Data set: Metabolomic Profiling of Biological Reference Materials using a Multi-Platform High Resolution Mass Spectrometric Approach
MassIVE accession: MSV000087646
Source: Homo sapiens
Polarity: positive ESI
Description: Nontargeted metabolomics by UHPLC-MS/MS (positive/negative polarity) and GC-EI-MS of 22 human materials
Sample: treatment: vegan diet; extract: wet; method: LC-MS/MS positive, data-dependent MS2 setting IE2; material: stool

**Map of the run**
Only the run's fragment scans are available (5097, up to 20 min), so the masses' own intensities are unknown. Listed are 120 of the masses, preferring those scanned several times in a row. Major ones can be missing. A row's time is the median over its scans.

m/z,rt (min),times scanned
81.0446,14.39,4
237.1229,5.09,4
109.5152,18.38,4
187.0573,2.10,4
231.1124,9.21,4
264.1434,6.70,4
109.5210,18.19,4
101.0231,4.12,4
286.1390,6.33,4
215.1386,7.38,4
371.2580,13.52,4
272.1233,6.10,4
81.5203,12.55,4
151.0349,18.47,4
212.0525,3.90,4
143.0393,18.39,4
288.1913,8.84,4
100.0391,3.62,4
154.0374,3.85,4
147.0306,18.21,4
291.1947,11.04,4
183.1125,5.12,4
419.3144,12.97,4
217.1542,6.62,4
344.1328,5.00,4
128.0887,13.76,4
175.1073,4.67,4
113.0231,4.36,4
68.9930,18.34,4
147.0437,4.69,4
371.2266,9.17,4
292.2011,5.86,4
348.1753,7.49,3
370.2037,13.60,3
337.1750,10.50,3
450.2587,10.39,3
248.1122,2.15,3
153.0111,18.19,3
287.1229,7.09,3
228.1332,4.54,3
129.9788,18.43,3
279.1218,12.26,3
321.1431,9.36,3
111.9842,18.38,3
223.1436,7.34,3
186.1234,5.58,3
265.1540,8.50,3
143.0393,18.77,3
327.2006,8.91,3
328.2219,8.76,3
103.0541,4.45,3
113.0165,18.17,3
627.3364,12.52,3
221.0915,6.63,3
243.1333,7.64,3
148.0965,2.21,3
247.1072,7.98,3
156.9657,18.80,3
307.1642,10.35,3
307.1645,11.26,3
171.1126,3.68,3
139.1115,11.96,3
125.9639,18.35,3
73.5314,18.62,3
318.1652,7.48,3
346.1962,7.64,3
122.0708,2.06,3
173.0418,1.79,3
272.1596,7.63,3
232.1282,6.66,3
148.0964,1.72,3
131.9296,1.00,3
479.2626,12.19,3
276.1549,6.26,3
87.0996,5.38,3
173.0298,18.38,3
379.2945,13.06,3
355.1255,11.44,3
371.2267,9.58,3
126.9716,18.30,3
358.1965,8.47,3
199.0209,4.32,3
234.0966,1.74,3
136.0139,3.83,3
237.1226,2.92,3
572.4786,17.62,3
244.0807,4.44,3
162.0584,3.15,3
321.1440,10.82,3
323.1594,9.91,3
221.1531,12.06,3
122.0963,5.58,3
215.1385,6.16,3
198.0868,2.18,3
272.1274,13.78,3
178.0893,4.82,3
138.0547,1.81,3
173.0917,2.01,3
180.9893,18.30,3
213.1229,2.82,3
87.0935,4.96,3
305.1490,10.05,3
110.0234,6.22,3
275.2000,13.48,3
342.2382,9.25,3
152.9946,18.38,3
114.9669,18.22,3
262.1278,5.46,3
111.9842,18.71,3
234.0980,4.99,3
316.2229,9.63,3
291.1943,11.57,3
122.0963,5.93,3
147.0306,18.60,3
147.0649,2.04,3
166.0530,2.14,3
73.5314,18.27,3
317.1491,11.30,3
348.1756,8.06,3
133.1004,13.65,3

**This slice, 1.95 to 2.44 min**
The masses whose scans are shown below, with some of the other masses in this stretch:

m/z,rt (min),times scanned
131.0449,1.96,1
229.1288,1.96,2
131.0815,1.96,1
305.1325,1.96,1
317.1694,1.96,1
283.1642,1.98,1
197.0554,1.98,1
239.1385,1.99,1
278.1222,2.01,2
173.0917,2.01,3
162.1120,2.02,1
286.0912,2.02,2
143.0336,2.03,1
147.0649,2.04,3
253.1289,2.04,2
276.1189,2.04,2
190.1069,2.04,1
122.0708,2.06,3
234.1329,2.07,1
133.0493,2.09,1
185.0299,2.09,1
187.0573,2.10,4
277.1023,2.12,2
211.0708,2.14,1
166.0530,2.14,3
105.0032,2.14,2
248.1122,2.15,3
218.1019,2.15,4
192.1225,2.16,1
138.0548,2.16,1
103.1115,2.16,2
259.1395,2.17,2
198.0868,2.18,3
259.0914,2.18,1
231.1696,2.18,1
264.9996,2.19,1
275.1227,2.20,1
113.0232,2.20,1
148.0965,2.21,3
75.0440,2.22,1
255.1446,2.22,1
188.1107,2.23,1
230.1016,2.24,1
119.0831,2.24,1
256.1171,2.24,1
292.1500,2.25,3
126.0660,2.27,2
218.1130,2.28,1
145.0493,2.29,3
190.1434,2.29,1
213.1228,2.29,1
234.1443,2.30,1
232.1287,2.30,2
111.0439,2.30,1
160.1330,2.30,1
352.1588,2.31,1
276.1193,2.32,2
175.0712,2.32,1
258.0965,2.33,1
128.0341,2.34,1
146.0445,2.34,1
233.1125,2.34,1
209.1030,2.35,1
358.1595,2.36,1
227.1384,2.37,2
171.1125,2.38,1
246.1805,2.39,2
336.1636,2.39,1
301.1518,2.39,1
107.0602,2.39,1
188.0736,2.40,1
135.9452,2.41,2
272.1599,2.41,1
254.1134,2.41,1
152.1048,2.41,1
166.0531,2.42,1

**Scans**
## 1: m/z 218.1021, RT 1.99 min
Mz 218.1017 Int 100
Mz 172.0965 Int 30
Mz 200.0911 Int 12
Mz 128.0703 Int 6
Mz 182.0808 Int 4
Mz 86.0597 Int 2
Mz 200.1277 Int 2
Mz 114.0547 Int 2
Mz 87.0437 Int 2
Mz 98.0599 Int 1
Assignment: C9H16NO5+; most likely C9H15NO5 as [M+H]+. No structure assigned. Estimated probability 0.72. Class: Carboxylic acids and derivatives.
Chance of each structure: 0.07 CC(C(=O)O)N1CC(O)C(O)C(O)C1CO as [M+H-H2O]+; 0.06 O=C(O)C1CCC(O)C2C(O)C(O)CN12 as [M+H]+; 0.87 not listed

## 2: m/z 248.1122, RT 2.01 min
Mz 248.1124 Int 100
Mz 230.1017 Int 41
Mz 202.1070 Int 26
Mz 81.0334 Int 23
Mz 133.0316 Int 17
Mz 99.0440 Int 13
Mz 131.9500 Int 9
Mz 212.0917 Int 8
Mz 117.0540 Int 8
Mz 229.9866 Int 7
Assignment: C10H18NO6+; most likely C10H17NO6 as [M+H]+. No structure assigned. Estimated probability 0.76. Class: Carboxylic acids and derivatives.

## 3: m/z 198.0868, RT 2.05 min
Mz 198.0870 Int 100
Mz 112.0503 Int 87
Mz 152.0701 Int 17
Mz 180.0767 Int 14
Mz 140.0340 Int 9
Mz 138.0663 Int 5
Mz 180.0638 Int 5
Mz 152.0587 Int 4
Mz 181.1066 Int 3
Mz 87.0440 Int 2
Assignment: Precursor loses H2O to 180.0767. Tentatively N-Acetylhistidine, CC(=O)NC(Cc1cnc[nH]1)C(=O)O (C8H11N3O3, [M+H]+). Estimated probability 0.50.
Chance of each structure for C8H11N3O3 [M+H]+: 0.50 N-Acetylhistidine, CC(=O)NC(Cc1cnc[nH]1)C(=O)O; 0.50 not listed

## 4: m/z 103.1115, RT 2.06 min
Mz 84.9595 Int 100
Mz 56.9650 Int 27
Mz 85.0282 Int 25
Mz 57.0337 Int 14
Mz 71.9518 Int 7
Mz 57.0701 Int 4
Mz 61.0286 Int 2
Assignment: C6H15O+; most likely C6H14O as [M+H]+. No structure assigned. Some main peaks are unassigned, so the spectrum may be mixed.

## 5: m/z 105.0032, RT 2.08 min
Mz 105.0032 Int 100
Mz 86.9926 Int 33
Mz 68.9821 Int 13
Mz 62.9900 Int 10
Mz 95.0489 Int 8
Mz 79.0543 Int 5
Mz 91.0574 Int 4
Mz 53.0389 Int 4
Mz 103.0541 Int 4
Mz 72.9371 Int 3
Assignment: Precursor loses H2O to 86.9926, 2 H2O to 68.9821. No confident formula. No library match.

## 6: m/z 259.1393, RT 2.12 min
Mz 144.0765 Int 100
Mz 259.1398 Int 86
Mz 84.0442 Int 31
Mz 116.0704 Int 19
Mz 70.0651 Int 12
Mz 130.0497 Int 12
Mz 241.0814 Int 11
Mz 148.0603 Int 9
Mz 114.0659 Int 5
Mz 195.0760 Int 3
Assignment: C10H19N4O4+; most likely C10H18N4O4 as [M+H]+. No structure assigned. Estimated probability 0.74. Class: Carboxylic acids and derivatives.

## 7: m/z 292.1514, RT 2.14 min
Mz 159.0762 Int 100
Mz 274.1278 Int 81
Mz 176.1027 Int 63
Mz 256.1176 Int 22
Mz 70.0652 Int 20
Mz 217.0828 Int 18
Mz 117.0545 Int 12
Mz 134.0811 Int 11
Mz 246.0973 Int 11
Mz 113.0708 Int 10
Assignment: Small ions: 159.0762 C6H11N2O3+, 134.0811 C5H12NO3+, 117.0545 C5H9O3+, 113.0708 C5H9N2O+, 70.0652 C4H8N+. No confident formula. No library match.

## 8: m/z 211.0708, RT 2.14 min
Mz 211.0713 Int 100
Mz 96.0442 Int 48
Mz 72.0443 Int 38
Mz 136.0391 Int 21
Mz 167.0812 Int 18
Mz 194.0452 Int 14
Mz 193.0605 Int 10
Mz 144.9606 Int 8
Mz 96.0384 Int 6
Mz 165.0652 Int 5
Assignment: Composition C9H11N2O4+; not identified further. Estimated probability 0.99.

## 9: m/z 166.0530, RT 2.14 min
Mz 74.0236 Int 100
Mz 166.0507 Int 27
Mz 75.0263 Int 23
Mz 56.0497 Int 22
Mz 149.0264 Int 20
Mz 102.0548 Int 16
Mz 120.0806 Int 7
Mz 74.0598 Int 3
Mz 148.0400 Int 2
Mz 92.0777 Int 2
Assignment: Putatively Methionine sulfoxide (C5H11NO3S, [M+H]+): CS(=O)CCC(N)C(=O)O. Compound class: Carboxylic acids and derivatives.

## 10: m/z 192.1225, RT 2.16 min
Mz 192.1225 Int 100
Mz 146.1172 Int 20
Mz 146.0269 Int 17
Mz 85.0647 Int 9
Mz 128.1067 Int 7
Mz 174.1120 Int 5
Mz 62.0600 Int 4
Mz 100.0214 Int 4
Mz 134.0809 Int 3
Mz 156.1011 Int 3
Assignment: C8H18NO4+; most likely C8H17NO4 as [M+H]+. No structure assigned. Estimated probability 0.90. Class: Carboxylic acids and derivatives.

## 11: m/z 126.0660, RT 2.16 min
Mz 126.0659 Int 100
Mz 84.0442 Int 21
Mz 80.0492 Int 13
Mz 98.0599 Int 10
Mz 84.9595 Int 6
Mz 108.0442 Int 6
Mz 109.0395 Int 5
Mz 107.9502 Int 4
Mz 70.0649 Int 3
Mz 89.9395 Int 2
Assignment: Precursor loses NH3 to 109.0395. C5H8N3O+; most likely C5H7N3O as [M+H]+. No structure assigned.

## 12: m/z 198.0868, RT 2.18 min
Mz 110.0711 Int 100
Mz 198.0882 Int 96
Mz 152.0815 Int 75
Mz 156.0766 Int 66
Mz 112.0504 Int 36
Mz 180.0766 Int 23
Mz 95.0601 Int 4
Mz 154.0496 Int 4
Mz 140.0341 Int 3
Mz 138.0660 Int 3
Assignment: [M+H]+ of N-Acetylhistidine (C8H11N3O3); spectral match. CC(=O)NC(Cc1cnc[nH]1)C(=O)O. Class: Carboxylic acids and derivatives.

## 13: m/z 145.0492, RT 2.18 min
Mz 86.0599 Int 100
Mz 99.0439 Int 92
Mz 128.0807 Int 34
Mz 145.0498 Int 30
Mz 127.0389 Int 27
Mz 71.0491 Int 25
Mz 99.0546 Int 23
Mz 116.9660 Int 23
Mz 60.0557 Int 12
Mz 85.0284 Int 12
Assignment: Precursor loses H2O to 127.0389, CH2O2 to 99.0439, C2H4O2 to 85.0284, C2H2O3 to 71.0491. Composition C6H9O4+; not identified further.

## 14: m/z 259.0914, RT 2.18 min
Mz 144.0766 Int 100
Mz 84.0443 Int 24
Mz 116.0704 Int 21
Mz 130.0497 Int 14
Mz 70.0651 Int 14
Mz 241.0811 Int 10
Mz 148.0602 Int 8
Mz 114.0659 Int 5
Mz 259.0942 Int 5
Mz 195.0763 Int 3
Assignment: Precursor loses H2O to 241.0811, C5H7NO3 to 130.0497. Best ion formula, uncertain: C10H15N2O6+. This scan alone may not settle the call.

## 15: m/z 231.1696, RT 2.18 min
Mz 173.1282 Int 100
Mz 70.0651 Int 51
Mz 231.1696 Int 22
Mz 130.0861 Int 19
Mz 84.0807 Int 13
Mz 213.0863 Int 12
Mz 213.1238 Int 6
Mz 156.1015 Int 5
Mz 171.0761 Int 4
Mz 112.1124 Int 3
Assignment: C11H23N2O3+; most likely C11H22N2O3 as [M+H]+. No structure assigned. Estimated probability 0.97. Class: Carboxylic acids and derivatives.
Chance of each structure for C11H22N2O3 [M+H]+: 0.21 CC(=O)CC(C)NCCCCC(N)C(=O)O; 0.20 CC(=O)CC(C)NC(CCCCN)C(=O)O; 0.59 not listed

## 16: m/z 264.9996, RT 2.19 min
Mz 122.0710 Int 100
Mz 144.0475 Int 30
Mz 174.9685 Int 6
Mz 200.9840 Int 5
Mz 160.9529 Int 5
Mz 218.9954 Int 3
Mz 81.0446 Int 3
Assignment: Reads as inorganic or metal-containing ion. This scan alone may not settle the call. Estimated probability 0.78.

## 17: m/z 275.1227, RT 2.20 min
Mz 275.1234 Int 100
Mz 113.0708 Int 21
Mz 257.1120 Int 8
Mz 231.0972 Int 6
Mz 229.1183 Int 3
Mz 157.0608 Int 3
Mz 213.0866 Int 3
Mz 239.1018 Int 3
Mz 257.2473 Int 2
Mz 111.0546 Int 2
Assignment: Best ion formula, uncertain: C11H19N2O6+. Estimated probability 0.81.

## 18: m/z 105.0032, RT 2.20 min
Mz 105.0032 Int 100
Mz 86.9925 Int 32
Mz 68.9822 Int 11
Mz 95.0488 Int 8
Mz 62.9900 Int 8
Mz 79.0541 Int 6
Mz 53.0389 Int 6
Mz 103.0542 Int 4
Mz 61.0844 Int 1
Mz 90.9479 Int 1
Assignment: Precursor loses H2O to 86.9925, 2 H2O to 68.9822. No confident formula. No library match.

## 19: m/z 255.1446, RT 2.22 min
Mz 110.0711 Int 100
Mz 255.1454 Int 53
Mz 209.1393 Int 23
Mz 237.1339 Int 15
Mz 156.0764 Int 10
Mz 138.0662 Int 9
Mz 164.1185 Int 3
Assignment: Tentative: histidyl-dl-valine (C11H18N4O3, [M+H]+), CC(C)C(NC(=O)C(N)Cc1cnc[nH]1)C(=O)O, or a close isomer. Compound class: Organic acids and derivatives / Carboxylic acids and derivatives.

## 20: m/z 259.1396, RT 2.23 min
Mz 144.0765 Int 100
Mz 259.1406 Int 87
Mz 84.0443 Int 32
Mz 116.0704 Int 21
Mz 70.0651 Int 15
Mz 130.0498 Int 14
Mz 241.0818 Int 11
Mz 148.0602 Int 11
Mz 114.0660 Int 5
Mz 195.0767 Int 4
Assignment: C10H19N4O4+; most likely C10H18N4O4 as [M+H]+. No structure assigned. Estimated probability 0.74. Class: Carboxylic acids and derivatives.

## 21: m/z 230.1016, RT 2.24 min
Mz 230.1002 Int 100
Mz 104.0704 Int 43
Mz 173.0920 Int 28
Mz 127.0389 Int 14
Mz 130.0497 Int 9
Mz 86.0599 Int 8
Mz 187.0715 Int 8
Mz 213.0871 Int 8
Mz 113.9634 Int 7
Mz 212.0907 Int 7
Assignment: Precursor loses H2O to 212.0907. Small ions: 173.0920 C7H13N2O3+, 130.0497 C5H8NO3+, 127.0389 C6H7O3+, 104.0704 C4H10NO2+, 86.0599 C4H8NO+. No confident formula. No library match.

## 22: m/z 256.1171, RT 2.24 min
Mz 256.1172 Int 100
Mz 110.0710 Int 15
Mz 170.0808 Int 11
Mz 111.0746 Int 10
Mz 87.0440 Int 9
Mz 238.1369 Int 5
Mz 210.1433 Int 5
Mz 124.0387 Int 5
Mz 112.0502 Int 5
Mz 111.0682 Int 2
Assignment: Best ion formula, uncertain: C12H18NO5+. This ion alone may not settle the call.

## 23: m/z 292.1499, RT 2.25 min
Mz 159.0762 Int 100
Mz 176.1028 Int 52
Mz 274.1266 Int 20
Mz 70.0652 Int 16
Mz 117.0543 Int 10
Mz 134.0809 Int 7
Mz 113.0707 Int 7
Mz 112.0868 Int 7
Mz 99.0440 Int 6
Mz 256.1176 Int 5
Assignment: Best ion formula, uncertain: C11H22N3O6+. This ion alone may not settle the call. Estimated probability 0.73.

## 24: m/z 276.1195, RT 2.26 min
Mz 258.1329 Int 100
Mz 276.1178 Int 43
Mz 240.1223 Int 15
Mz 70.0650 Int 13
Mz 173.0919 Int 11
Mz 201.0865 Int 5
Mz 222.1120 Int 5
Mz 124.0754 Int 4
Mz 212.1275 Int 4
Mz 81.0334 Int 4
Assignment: Composition C10H18N3O6+; not identified further. This scan alone may not settle the call.

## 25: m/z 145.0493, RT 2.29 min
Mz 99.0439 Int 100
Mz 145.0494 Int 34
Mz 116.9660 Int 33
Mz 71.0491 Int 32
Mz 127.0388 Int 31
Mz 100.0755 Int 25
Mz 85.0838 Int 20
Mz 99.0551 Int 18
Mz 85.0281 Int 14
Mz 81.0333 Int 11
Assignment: Precursor loses H2O to 127.0388, CH2O2 to 99.0439, C2H4O2 to 85.0281, C2H2O3 to 71.0491. Small ions: 127.0388 C6H7O3+, 99.0551 C4H7N2O+, 99.0439 C5H7O2+, 85.0281 C4H5O2+, 71.0491 C4H7O+. No confident formula. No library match.

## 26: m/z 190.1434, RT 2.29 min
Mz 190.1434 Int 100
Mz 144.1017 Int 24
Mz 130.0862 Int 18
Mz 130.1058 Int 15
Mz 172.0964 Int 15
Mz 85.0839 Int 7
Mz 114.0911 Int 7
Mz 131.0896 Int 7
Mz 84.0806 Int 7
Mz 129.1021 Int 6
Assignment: Composition C9H20NO3+; not identified further. Estimated probability 0.98.

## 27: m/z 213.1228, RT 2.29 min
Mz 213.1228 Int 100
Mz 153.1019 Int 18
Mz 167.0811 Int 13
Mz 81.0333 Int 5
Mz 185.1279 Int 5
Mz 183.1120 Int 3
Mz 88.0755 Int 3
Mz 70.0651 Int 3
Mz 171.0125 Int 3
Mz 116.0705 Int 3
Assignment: Composition C10H17N2O3+; not identified further. Estimated probability 0.97. Class: Carboxylic acids and derivatives.
Chance of each structure for C10H16N2O3 [M+H]+: 0.16 Pro-Pro, O=C(O)C1CCCN1C(=O)C1CCCN1; 0.84 not listed

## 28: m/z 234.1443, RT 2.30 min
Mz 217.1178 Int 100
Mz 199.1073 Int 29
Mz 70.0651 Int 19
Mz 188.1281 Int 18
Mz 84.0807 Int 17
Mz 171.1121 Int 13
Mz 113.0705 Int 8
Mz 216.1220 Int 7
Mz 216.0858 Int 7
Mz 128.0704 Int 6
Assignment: C9H20N3O4+; most likely C9H19N3O4 as [M+H]+. No structure assigned. Estimated probability 0.97. Class: Carboxylic acids and derivatives.

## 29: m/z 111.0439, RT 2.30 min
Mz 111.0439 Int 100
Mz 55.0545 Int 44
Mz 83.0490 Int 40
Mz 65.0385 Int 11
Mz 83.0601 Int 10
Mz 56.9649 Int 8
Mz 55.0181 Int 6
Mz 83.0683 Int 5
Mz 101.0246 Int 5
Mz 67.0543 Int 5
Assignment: Composition C6H7O2+; not identified further. Estimated probability 1.00.
Chance of each structure for C6H6O2 [M+H]+: 0.22 Resorcinol, Oc1cccc(O)c1; 0.05 Hydroquinone, Oc1ccc(O)cc1; 0.73 not listed

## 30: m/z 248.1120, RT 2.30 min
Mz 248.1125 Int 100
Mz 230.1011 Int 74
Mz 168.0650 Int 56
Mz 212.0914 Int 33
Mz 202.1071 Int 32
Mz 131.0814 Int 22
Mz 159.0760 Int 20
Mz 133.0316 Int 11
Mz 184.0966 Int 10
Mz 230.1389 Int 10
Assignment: Precursor loses H2O to 230.1011, 2 H2O to 212.0914, CH2O2 to 202.1071, CH2O2 + H2O to 184.0966. C10H18NO6+; most likely C10H17NO6 as [M+H]+. No structure assigned. Estimated probability 0.72.

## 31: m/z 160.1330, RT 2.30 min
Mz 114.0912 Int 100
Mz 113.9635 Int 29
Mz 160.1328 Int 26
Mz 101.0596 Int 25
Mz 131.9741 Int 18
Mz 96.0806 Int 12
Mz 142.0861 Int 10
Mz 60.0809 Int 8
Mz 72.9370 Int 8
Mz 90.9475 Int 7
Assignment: Composition C8H18NO2+; not identified further. Estimated probability 1.00.

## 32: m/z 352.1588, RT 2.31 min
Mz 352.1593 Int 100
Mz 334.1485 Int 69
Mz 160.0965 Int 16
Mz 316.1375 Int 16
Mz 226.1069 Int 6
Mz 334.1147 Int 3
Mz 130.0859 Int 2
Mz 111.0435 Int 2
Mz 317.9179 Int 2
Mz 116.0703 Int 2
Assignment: Composition C14H26NO9+; not identified further. Estimated probability 0.96.
Chance of each structure for C14H25NO9 [M+H]+: 0.15 validoxylamine B, OCC1=CC(NC2C(O)C(O)C(O)C(CO)C2O)C(O)C(O)C1O; 0.14 Validoxylamine G, OCC1=CC(NC2CC(O)(CO)C(O)C(O)C2O)C(O)C(O)C1O; 0.71 not listed

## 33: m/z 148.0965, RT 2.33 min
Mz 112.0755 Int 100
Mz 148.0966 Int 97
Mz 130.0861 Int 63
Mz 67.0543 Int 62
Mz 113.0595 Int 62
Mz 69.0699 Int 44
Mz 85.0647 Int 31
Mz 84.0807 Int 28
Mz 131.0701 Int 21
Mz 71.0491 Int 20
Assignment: Composition C6H14NO3+; not identified further. Estimated probability 1.00.

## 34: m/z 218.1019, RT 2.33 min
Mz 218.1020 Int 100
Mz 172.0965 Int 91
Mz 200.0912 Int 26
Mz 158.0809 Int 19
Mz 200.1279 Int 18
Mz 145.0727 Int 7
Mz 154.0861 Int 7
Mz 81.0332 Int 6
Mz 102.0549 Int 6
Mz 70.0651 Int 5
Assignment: C9H16NO5+; most likely C9H15NO5 as [M+H]+. No structure assigned. Estimated probability 0.72. Class: Carboxylic acids and derivatives.
Chance of each structure: 0.07 CC(C(=O)O)N1CC(O)C(O)C(O)C1CO as [M+H-H2O]+; 0.06 O=C(O)C1CCC(O)C2C(O)C(O)CN12 as [M+H]+; 0.87 not listed

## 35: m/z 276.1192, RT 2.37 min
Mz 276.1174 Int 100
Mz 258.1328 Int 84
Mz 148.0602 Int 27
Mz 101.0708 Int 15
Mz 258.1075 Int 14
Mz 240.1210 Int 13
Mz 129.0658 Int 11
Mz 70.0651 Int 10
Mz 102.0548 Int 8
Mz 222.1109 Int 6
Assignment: Composition C10H18N3O6+; not identified further. This scan alone may not settle the call.

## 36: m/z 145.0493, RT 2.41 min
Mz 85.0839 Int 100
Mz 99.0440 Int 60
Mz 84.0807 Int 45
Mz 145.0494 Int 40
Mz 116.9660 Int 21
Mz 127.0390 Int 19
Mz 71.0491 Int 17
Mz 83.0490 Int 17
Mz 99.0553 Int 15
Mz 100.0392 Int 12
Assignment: Precursor loses H2O to 127.0390, CH2O2 to 99.0440, C2H2O3 to 71.0491. Small ions: 127.0390 C6H7O3+, 99.0553 C4H7N2O+, 99.0440 C5H7O2+, 83.0490 C5H7O+, 71.0491 C4H7O+. No confident formula. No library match.

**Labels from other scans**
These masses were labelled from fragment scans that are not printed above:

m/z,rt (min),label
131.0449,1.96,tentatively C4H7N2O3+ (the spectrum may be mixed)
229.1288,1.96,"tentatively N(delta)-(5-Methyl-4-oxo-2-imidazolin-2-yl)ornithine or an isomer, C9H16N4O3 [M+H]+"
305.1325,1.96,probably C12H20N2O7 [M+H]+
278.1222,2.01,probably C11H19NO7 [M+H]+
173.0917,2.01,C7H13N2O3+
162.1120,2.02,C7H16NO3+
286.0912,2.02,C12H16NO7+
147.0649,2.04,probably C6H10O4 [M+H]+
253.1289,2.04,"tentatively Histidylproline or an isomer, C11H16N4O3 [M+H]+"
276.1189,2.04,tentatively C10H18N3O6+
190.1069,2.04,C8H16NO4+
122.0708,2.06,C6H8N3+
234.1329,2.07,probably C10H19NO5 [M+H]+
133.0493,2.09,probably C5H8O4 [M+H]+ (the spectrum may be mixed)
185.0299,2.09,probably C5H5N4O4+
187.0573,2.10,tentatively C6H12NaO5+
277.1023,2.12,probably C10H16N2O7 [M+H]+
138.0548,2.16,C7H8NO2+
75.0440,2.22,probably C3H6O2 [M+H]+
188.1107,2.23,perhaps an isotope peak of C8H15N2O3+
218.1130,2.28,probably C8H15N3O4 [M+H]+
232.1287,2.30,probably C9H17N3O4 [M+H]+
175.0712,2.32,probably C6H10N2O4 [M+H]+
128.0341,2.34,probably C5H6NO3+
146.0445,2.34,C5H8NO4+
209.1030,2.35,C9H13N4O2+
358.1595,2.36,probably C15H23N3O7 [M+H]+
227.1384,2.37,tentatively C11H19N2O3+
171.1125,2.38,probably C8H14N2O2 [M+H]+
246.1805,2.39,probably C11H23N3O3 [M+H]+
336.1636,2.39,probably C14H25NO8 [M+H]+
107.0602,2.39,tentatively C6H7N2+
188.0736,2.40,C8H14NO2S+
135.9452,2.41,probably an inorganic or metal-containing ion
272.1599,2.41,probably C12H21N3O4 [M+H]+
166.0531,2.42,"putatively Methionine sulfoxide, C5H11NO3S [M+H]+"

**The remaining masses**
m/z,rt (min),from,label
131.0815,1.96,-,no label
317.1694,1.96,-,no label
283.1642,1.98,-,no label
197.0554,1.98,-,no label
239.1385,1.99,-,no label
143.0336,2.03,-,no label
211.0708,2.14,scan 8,C9H11N2O4+
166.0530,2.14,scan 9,"putatively Methionine sulfoxide, C5H11NO3S [M+H]+"
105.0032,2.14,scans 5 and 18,no label
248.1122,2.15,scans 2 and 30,probably C10H17NO6 [M+H]+
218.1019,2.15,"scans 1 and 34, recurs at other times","probably C9H15NO5 [M+H]+ (perhaps background, or a peak's tail)"
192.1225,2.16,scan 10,probably C8H17NO4 [M+H]+
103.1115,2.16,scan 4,probably C6H14O [M+H]+ (the spectrum may be mixed)
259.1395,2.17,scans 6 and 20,probably C10H18N4O4 [M+H]+
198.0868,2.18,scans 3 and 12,"putatively N-Acetylhistidine, C8H11N3O3 [M+H]+"
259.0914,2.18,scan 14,tentatively C10H15N2O6+
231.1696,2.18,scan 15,probably C11H22N2O3 [M+H]+
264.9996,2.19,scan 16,probably an inorganic or metal-containing ion
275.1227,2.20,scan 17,tentatively C11H19N2O6+
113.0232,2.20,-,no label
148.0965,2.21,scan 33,C6H14NO3+
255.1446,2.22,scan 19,"tentatively histidyl-dl-valine or an isomer, C11H18N4O3 [M+H]+"
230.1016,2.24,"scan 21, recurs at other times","no label (perhaps background, or a peak's tail)"
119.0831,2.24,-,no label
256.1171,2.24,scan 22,tentatively C12H18NO5+
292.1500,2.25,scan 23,tentatively C11H22N3O6+
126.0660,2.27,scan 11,probably C5H7N3O [M+H]+
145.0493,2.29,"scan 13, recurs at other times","probably C6H9O4+ (perhaps background, or a peak's tail)"
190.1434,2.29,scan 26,C9H20NO3+
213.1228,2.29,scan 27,C10H17N2O3+
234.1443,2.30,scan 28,probably C9H19N3O4 [M+H]+
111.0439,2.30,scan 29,C6H7O2+
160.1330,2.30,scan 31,C8H18NO2+
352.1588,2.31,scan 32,C14H26NO9+
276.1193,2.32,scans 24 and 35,probably C10H18N3O6+
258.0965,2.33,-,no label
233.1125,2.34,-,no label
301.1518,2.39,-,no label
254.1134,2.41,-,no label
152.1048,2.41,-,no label